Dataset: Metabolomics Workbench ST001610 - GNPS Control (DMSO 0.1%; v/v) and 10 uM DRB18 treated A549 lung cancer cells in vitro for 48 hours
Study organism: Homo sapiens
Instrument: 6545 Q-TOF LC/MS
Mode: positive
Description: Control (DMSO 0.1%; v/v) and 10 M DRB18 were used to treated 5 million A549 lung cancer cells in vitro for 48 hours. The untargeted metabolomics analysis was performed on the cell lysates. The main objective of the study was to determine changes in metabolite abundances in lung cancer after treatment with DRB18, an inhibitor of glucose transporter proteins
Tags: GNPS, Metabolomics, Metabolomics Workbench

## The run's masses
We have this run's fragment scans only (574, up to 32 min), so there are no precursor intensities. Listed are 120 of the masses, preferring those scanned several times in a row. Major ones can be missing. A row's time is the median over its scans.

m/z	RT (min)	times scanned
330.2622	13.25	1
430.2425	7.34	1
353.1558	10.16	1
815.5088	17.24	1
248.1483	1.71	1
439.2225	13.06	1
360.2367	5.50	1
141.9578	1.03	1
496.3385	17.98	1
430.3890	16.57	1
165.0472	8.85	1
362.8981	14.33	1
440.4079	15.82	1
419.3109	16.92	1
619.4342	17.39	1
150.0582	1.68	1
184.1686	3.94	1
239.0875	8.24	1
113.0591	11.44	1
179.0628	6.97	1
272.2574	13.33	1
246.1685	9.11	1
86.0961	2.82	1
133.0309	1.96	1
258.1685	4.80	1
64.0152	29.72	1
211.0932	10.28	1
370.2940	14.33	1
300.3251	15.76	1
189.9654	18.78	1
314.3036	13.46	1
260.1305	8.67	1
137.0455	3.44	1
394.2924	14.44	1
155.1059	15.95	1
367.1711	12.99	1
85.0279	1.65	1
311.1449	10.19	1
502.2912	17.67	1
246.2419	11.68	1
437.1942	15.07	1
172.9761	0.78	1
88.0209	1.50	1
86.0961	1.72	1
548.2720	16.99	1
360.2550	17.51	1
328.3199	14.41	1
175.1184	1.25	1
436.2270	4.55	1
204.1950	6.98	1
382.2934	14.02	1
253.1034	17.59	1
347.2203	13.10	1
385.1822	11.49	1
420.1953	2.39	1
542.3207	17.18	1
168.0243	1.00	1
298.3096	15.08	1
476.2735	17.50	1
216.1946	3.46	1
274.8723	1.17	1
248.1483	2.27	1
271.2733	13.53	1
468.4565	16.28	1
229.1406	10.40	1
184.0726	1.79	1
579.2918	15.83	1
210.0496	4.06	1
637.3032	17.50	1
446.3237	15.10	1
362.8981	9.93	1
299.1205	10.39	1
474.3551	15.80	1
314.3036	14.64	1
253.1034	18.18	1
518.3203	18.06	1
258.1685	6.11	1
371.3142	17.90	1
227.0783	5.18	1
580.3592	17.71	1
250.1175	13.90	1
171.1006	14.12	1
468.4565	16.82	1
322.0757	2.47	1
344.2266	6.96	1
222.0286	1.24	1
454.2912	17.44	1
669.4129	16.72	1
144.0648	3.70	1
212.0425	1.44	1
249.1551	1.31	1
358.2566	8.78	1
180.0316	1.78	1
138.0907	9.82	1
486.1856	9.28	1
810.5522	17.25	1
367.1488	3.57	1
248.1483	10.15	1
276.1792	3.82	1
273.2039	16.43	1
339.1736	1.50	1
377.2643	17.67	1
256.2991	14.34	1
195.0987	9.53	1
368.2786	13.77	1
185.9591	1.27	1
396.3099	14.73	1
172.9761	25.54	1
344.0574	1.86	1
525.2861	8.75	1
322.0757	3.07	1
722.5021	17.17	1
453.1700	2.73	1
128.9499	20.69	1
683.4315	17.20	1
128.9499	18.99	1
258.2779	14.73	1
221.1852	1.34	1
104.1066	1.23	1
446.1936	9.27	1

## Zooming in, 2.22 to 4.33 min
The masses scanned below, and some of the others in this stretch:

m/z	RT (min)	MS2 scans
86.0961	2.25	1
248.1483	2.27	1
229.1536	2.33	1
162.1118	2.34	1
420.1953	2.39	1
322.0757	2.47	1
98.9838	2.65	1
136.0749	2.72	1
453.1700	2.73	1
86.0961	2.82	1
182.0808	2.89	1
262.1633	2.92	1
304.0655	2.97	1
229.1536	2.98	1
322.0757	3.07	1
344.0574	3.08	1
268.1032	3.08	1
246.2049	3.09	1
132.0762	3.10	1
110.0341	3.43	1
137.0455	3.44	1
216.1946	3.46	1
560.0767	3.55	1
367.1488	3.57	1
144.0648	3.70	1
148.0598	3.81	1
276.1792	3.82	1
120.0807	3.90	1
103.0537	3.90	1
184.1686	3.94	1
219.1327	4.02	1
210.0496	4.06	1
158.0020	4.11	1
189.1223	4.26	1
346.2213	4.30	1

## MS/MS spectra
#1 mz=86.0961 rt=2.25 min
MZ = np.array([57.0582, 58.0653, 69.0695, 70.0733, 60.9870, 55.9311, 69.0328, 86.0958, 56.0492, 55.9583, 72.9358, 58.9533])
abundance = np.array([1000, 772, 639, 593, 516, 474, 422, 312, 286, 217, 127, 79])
Ion C5H12N+, likely [M+H]+ of C5H11N; structure open. Likely class: Organonitrogen compounds.
Peaks:
56.0492 C3H6N+ loss of C2H6
58.0653 C3H8N+ loss of C2H4
69.0695 C5H9+ loss of NH3
86.0958 precursor

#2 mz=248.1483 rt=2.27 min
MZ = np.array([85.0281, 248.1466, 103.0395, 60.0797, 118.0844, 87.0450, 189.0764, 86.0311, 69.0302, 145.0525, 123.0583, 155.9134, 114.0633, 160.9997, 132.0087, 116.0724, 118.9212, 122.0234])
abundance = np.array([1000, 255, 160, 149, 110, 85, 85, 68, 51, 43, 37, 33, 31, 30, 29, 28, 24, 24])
Level 3: CAR 4:0;O | C11H21NO5 | [M+H]+.
Peaks:
60.0797 C3H10N+ loss of C8H12O5
85.0281 C4H5O2+ loss of C7H17NO3
87.0450 C4H7O2+ loss of C7H15NO3
103.0395 C4H7O3+ loss of C7H15NO2
189.0764 C8H13O5+ loss of C3H9N
248.1466 precursor

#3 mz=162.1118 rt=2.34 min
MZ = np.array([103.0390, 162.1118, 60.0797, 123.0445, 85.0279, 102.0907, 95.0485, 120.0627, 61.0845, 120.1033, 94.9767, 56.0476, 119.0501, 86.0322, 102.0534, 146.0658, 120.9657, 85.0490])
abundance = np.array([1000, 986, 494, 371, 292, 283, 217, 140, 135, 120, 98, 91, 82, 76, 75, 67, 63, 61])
Composition C7H16NO3+; not identified further.
Peaks:
60.0797 C3H10N+ loss of C4H6O3
85.0279 C4H5O2+
95.0485 C6H7O+
102.0907 C5H12NO+ loss of C2H4O2
103.0390 C4H7O3+ loss of C3H9N
162.1118 precursor

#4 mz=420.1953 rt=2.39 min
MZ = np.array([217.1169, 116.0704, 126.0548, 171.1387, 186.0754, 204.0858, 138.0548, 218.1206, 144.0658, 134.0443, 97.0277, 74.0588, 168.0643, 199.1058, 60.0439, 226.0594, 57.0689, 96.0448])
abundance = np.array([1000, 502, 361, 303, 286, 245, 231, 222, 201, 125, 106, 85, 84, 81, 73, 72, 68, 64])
Ion C17H30N3O9+, likely [M+H]+ of C17H29N3O9; structure open.
Peaks:
57.0689 C4H9+
60.0439 C2H6NO+
74.0588 C3H8NO+
96.0448 C5H6NO+
97.0277 C5H5O2+
116.0704 C5H10NO2+
126.0548 C6H8NO2+
134.0443 C4H8NO4+
138.0548 C7H8NO2+
144.0658 C6H10NO3+
168.0643 C8H10NO3+
171.1387 C10H19O2+
186.0754 C8H12NO4+
204.0858 C8H14NO5+
217.1169 C9H17N2O4+
226.0594 C12H8N3O2+
Candidates for C17H29N3O9 [M+H]+, with the chance of each:
CC(=O)NC1C(OC(C)C(N)C(=O)N2CCCC2C(=O)O)OC(CO)C(O)C1O (in silico) (0.20)
something else (0.80)

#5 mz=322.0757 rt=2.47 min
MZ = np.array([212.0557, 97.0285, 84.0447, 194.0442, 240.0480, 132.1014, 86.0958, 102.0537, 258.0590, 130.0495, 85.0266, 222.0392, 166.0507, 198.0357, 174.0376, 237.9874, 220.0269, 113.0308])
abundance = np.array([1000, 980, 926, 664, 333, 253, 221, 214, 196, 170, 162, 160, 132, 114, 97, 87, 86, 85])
Ion C11H16NO10+, likely [M+H]+ of C11H15NO10; structure open. Likely class: Carboxylic acids and derivatives.
Peaks:
84.0447 C4H6NO+
86.0958 C5H12N+
97.0285 C5H5O2+
102.0537 C4H8NO2+
130.0495 C5H8NO3+ loss of C6H8O7
166.0507 C8H8NO3+ loss of C3H8O7
194.0442 C9H8NO4+
212.0557 C9H10NO5+ loss of C2H6O5
222.0392 C10H8NO5+
258.0590 C10H12NO7+ loss of CH2O2 + H2O
Candidates for C11H15NO10 [M+H]+, with the chance of each:
O=C(O)CCC(NC(=O)CC(O)(CC(=O)O)C(=O)O)C(=O)O (0.12)
O=C(O)CCC(NC(=O)C(O)(CC(=O)O)CC(=O)O)C(=O)O (0.09)
NC(CCC(=O)O)C(=O)OC(CC(=O)O)(CC(=O)O)C(=O)O (0.07)
something else (0.72)

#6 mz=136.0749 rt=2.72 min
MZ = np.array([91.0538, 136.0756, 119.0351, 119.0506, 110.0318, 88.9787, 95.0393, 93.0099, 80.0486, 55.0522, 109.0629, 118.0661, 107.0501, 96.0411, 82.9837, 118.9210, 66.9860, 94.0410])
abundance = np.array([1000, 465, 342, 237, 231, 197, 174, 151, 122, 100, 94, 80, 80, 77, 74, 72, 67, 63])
Composition C8H10NO+; not identified further.

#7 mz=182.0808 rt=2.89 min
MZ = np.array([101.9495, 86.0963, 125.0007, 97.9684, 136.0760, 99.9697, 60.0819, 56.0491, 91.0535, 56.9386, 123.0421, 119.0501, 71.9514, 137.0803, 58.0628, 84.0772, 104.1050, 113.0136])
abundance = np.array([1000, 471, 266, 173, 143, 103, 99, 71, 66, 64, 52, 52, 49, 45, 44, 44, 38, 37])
Ion C9H12NO3+, likely [M+H]+ of C9H11NO3; structure open. Some main peaks are unassigned, so the spectrum may be mixed.

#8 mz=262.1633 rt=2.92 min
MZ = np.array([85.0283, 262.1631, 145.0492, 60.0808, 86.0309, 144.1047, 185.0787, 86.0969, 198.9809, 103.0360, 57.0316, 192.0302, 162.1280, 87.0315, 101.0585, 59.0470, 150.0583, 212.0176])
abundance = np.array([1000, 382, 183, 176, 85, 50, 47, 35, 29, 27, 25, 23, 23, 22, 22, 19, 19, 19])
acylcarnitine; CAR 5:0;O; C12H23NO5; [M+H]+.
Peaks:
60.0808 C3H10N+
85.0283 C4H5O2+ loss of C8H19NO3
145.0492 C6H9O4+ loss of C6H15NO
262.1631 precursor

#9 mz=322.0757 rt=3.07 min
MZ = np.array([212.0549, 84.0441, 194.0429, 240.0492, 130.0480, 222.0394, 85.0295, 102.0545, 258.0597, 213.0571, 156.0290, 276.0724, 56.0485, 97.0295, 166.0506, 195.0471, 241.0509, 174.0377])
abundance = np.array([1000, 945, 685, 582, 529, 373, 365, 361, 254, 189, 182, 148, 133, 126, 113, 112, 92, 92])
Ion C11H16NO10+, likely [M+H]+ of C11H15NO10; structure open. Likely class: Carboxylic acids and derivatives.
Peaks:
56.0485 C3H6N+
84.0441 C4H6NO+
85.0295 C4H5O2+
97.0295 C5H5O2+
102.0545 C4H8NO2+
156.0290 C6H6NO4+ loss of C5H10O6
166.0506 C8H8NO3+ loss of C3H8O7
212.0549 C9H10NO5+ loss of C2H6O5
222.0394 C10H8NO5+
240.0492 C10H10NO6+
258.0597 C10H12NO7+ loss of CH2O2 + H2O
276.0724 C10H14NO8+ loss of CH2O2

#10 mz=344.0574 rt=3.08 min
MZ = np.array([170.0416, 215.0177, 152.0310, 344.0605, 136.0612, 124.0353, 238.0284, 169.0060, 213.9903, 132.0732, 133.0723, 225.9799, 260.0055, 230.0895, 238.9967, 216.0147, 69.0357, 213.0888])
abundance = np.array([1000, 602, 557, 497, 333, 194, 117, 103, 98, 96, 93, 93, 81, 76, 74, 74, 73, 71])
Appears at about the same time as scan 9, and the two masses fit one molecule, C11H15NO10, as [M+H]+ there and [M+Na]+ here. The ion is then C11H15NNaO10+.
Peaks:
136.0612 C4H10NO4+
152.0310 C5H7NNaO3+ loss of C6H8O7
170.0416 C5H9NNaO4+ loss of C6H6O6
216.0147 C7H6NO7+ loss of C4H9NaO3
260.0055 C8H6NO9+
344.0605 precursor

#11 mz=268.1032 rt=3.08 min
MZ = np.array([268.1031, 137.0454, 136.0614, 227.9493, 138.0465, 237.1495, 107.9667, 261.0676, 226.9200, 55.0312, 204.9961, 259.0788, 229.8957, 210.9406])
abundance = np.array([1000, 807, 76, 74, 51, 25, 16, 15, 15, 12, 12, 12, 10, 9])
[M+H]+ of C10H13N5O4; best candidate, uncertain: Adenosine, Nc1ncnc2c1ncn2C1OC(CO)C(O)C1O. This spectrum alone may not be enough to confirm it.
Peaks:
136.0614 C5H6N5+ loss of C5H8O4
137.0454 C5H5N4O+ loss of C5H9NO3
268.1031 precursor
Candidates for C10H13N5O4 [M+H]+, with the chance of each:
Adenosine, Nc1ncnc2c1ncn2C1OC(CO)C(O)C1O (0.52)
something else (0.48)

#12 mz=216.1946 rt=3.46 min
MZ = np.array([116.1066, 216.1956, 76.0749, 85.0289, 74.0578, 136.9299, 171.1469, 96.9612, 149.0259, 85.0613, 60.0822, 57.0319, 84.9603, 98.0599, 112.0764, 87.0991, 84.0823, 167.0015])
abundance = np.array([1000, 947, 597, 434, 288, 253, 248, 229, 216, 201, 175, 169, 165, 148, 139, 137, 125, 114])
Ion C12H26NO2+, likely [M+H]+ of C12H25NO2; structure open.

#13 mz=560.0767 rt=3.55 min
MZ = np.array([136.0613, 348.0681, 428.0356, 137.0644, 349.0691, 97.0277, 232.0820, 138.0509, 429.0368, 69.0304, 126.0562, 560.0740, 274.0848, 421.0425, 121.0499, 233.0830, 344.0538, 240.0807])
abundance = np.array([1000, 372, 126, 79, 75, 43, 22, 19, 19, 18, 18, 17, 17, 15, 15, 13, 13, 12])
Adenosine 5'-diphosphoribose, Nc1ncnc2c1ncn2C1OC(COP(=O)(O)OP(=O)(O)OCC(O)C(O)C(O)C=O)C(O)C1O or a close isomer (C15H23N5O14P2, [M+H]+). Likely class: Purine nucleotides.
Peaks:
97.0277 C5H5O2+
560.0740 precursor
Candidates for C15H23N5O14P2 [M+H]+, with the chance of each:
Adenosine 5'-diphosphoribose, Nc1ncnc2c1ncn2C1OC(COP(=O)(O)OP(=O)(O)OCC2OC(O)C(O)C2O)C(O)C1O (0.13)
something else (0.87)

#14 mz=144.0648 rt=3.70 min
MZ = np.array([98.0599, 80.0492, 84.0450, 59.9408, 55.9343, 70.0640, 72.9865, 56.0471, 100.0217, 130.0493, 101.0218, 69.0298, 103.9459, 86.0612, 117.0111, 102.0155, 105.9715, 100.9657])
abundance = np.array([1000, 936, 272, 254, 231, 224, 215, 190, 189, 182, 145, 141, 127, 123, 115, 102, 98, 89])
Ion C6H10NO3+, likely [M+H]+ of C6H9NO3; structure open.
Peaks:
70.0640 C4H8N+ loss of C2H2O3
80.0492 C5H6N+ loss of CH2O2 + H2O
84.0450 C4H6NO+ loss of C2H4O2
86.0612 C4H8NO+ loss of C2H2O2
98.0599 C5H8NO+ loss of CH2O2
130.0493 C5H8NO3+ loss of CH2

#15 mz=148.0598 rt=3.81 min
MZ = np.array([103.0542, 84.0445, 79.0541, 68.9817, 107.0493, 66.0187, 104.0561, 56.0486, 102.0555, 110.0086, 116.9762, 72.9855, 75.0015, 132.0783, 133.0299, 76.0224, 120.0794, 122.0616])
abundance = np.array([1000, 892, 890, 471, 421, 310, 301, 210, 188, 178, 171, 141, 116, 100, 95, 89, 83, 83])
Composition C5H10NO4+; not identified further. Some main peaks are unassigned, so the spectrum may be mixed.

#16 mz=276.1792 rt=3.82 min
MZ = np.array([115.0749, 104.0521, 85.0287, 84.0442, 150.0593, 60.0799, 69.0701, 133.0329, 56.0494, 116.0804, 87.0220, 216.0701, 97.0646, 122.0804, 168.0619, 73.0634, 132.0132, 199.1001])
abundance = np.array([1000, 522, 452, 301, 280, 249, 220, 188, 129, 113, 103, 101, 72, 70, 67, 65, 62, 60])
Level 3: CAR 6:0;O | C13H25NO5 | [M+H]+. The places of the oxygens and of any double bond are not determined.
Peaks:
56.0494 C3H6N+
60.0799 C3H10N+
69.0701 C5H9+
84.0442 C4H6NO+ loss of C9H20O4
85.0287 C4H5O2+ loss of C9H21NO3
97.0646 C6H9O+ loss of C7H17NO4
115.0749 C6H11O2+ loss of C7H15NO3
122.0804 C4H12NO3+ loss of C9H14O2

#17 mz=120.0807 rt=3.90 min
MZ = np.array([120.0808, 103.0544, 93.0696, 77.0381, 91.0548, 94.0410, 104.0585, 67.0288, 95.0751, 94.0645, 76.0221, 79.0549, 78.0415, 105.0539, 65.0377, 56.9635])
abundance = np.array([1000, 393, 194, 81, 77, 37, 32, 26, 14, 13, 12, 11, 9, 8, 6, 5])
Composition C8H10N+; not identified further.
Peaks:
77.0381 C6H5+ loss of C2H5N
91.0548 C7H7+ loss of CH3N
93.0696 C7H9+ loss of HCN
103.0544 C8H7+ loss of NH3
120.0808 precursor

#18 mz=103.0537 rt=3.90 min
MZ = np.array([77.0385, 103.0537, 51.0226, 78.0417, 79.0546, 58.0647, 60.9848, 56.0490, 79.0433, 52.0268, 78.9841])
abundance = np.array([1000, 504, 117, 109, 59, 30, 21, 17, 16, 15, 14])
Composition C8H7+; not identified further.
Peaks:
51.0226 C4H3+ loss of C4H4
77.0385 C6H5+ loss of C2H2
103.0537 precursor

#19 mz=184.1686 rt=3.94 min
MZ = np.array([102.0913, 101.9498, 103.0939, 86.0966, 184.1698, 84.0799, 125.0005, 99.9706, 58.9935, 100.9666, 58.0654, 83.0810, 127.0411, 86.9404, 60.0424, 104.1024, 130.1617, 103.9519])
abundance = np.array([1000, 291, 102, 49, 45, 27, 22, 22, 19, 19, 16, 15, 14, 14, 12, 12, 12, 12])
Ion C11H22NO+, likely [M+H]+ of C11H21NO; structure open.
Peaks:
86.0966 C5H12N+ loss of C6H10O
102.0913 C5H12NO+ loss of C6H10
184.1698 precursor
Candidates for C11H21NO [M+H]+, with the chance of each:
N-cyclohexylpentanamide, CCCCC(=O)NC1CCCCC1 (0.05)
N-cyclohexyl-3-methylbutanamide, CC(C)CC(=O)NC1CCCCC1 (0.04)
N-cyclohexyl-2-methylbutanamide, CCC(C)C(=O)NC1CCCCC1 (0.04)
something else (0.87)

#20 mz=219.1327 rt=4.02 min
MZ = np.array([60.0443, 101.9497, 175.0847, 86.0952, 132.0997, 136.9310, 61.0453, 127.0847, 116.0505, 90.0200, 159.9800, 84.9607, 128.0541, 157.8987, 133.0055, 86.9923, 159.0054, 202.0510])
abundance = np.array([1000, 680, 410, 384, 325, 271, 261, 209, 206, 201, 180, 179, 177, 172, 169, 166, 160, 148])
[M+H]+ of C9H18N2O4; a weak lead is Serylleucine, CC(C)CC(NC(=O)C(N)CO)C(=O)O or something close to it. Some main peaks are unassigned, so the spectrum may be mixed.

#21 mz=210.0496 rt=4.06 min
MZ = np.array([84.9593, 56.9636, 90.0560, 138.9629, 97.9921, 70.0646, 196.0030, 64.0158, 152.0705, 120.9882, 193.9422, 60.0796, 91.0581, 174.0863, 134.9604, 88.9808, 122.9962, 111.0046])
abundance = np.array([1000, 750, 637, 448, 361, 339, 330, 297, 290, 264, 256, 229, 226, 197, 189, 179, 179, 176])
By mass alone: 90.0560 C3H8NO2+, 60.0796 C3H10N+.

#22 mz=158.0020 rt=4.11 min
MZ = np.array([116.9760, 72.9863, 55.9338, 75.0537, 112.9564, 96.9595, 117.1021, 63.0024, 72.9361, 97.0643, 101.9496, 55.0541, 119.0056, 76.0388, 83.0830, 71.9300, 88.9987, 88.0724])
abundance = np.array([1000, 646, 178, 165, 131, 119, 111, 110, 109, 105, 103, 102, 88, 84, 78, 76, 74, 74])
Candidate ion formulas, none certain: C4H4N3O2S+ 0.09.

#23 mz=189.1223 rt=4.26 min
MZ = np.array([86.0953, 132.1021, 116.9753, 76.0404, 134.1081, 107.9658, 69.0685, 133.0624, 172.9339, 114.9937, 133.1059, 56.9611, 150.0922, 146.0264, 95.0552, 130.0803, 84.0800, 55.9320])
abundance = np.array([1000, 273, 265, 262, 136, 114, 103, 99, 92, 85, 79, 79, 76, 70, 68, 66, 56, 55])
Ion C8H17N2O3+, likely [M+H]+ of C8H16N2O3; structure open.
Peaks:
76.0404 C2H6NO2+ loss of C6H11NO
84.0800 C5H10N+ loss of C3H7NO3
86.0953 C5H12N+ loss of C3H5NO3
132.1021 C6H14NO2+ loss of C2H3NO

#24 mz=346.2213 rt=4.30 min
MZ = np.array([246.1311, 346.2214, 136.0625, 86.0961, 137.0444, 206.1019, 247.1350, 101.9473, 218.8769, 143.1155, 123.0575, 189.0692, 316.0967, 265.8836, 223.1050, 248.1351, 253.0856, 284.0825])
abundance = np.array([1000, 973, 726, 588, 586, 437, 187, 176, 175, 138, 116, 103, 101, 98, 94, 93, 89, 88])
By mass alone: 86.0961 C5H12N+. Often a marker: 86.0961 (leucine or isoleucine immonium); isomers are possible.

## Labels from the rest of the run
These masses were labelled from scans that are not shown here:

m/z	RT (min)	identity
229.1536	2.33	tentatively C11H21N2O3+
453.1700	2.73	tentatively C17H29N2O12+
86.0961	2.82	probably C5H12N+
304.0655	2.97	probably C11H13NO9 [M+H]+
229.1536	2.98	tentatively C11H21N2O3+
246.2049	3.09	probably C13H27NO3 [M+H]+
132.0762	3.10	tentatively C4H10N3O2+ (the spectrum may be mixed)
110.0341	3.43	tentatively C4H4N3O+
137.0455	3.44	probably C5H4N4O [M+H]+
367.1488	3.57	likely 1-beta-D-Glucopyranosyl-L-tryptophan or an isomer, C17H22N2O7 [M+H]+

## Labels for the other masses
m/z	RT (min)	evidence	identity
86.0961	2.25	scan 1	probably C5H11N [M+H]+
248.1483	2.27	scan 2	CAR 4:0;O, C11H21NO5 [M+H]+
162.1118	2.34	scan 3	C7H16NO3+
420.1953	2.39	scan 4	probably C17H29N3O9 [M+H]+
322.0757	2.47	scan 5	probably C11H15NO10 [M+H]+
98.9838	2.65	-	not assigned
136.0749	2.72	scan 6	probably C8H10NO+
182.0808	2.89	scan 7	probably C9H11NO3 [M+H]+ (the spectrum may be mixed)
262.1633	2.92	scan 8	CAR 5:0;O, C12H23NO5 [M+H]+
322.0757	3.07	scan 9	probably C11H15NO10 [M+H]+
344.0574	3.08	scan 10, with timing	probably [M+Na]+ of the molecule that gives 322.0757 (C11H15NO10)
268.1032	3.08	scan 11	tentatively Adenosine, C10H13N5O4 [M+H]+
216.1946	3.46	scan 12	probably C12H25NO2 [M+H]+
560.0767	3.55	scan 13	Adenosine 5'-diphosphoribose or an isomer, C15H23N5O14P2 [M+H]+
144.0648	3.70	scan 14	probably C6H9NO3 [M+H]+
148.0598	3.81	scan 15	probably C5H10NO4+ (the spectrum may be mixed)
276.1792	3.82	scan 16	CAR 6:0;O, C13H25NO5 [M+H]+
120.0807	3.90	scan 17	C8H10N+
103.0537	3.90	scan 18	C8H7+
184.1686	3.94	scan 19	probably C11H21NO [M+H]+
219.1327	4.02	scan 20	tentatively Serylleucine or an isomer, C9H18N2O4 [M+H]+ (the spectrum may be mixed)
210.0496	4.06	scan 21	not assigned
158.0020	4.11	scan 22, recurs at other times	not assigned (perhaps background, or a peak's tail)
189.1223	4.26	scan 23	probably C8H16N2O3 [M+H]+
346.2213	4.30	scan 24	not assigned

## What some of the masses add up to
- At 3.07 min, 2 masses probably come from one molecule, C11H15NO10: 322.0757 [M+H]+ and 344.0574 [M+Na]+.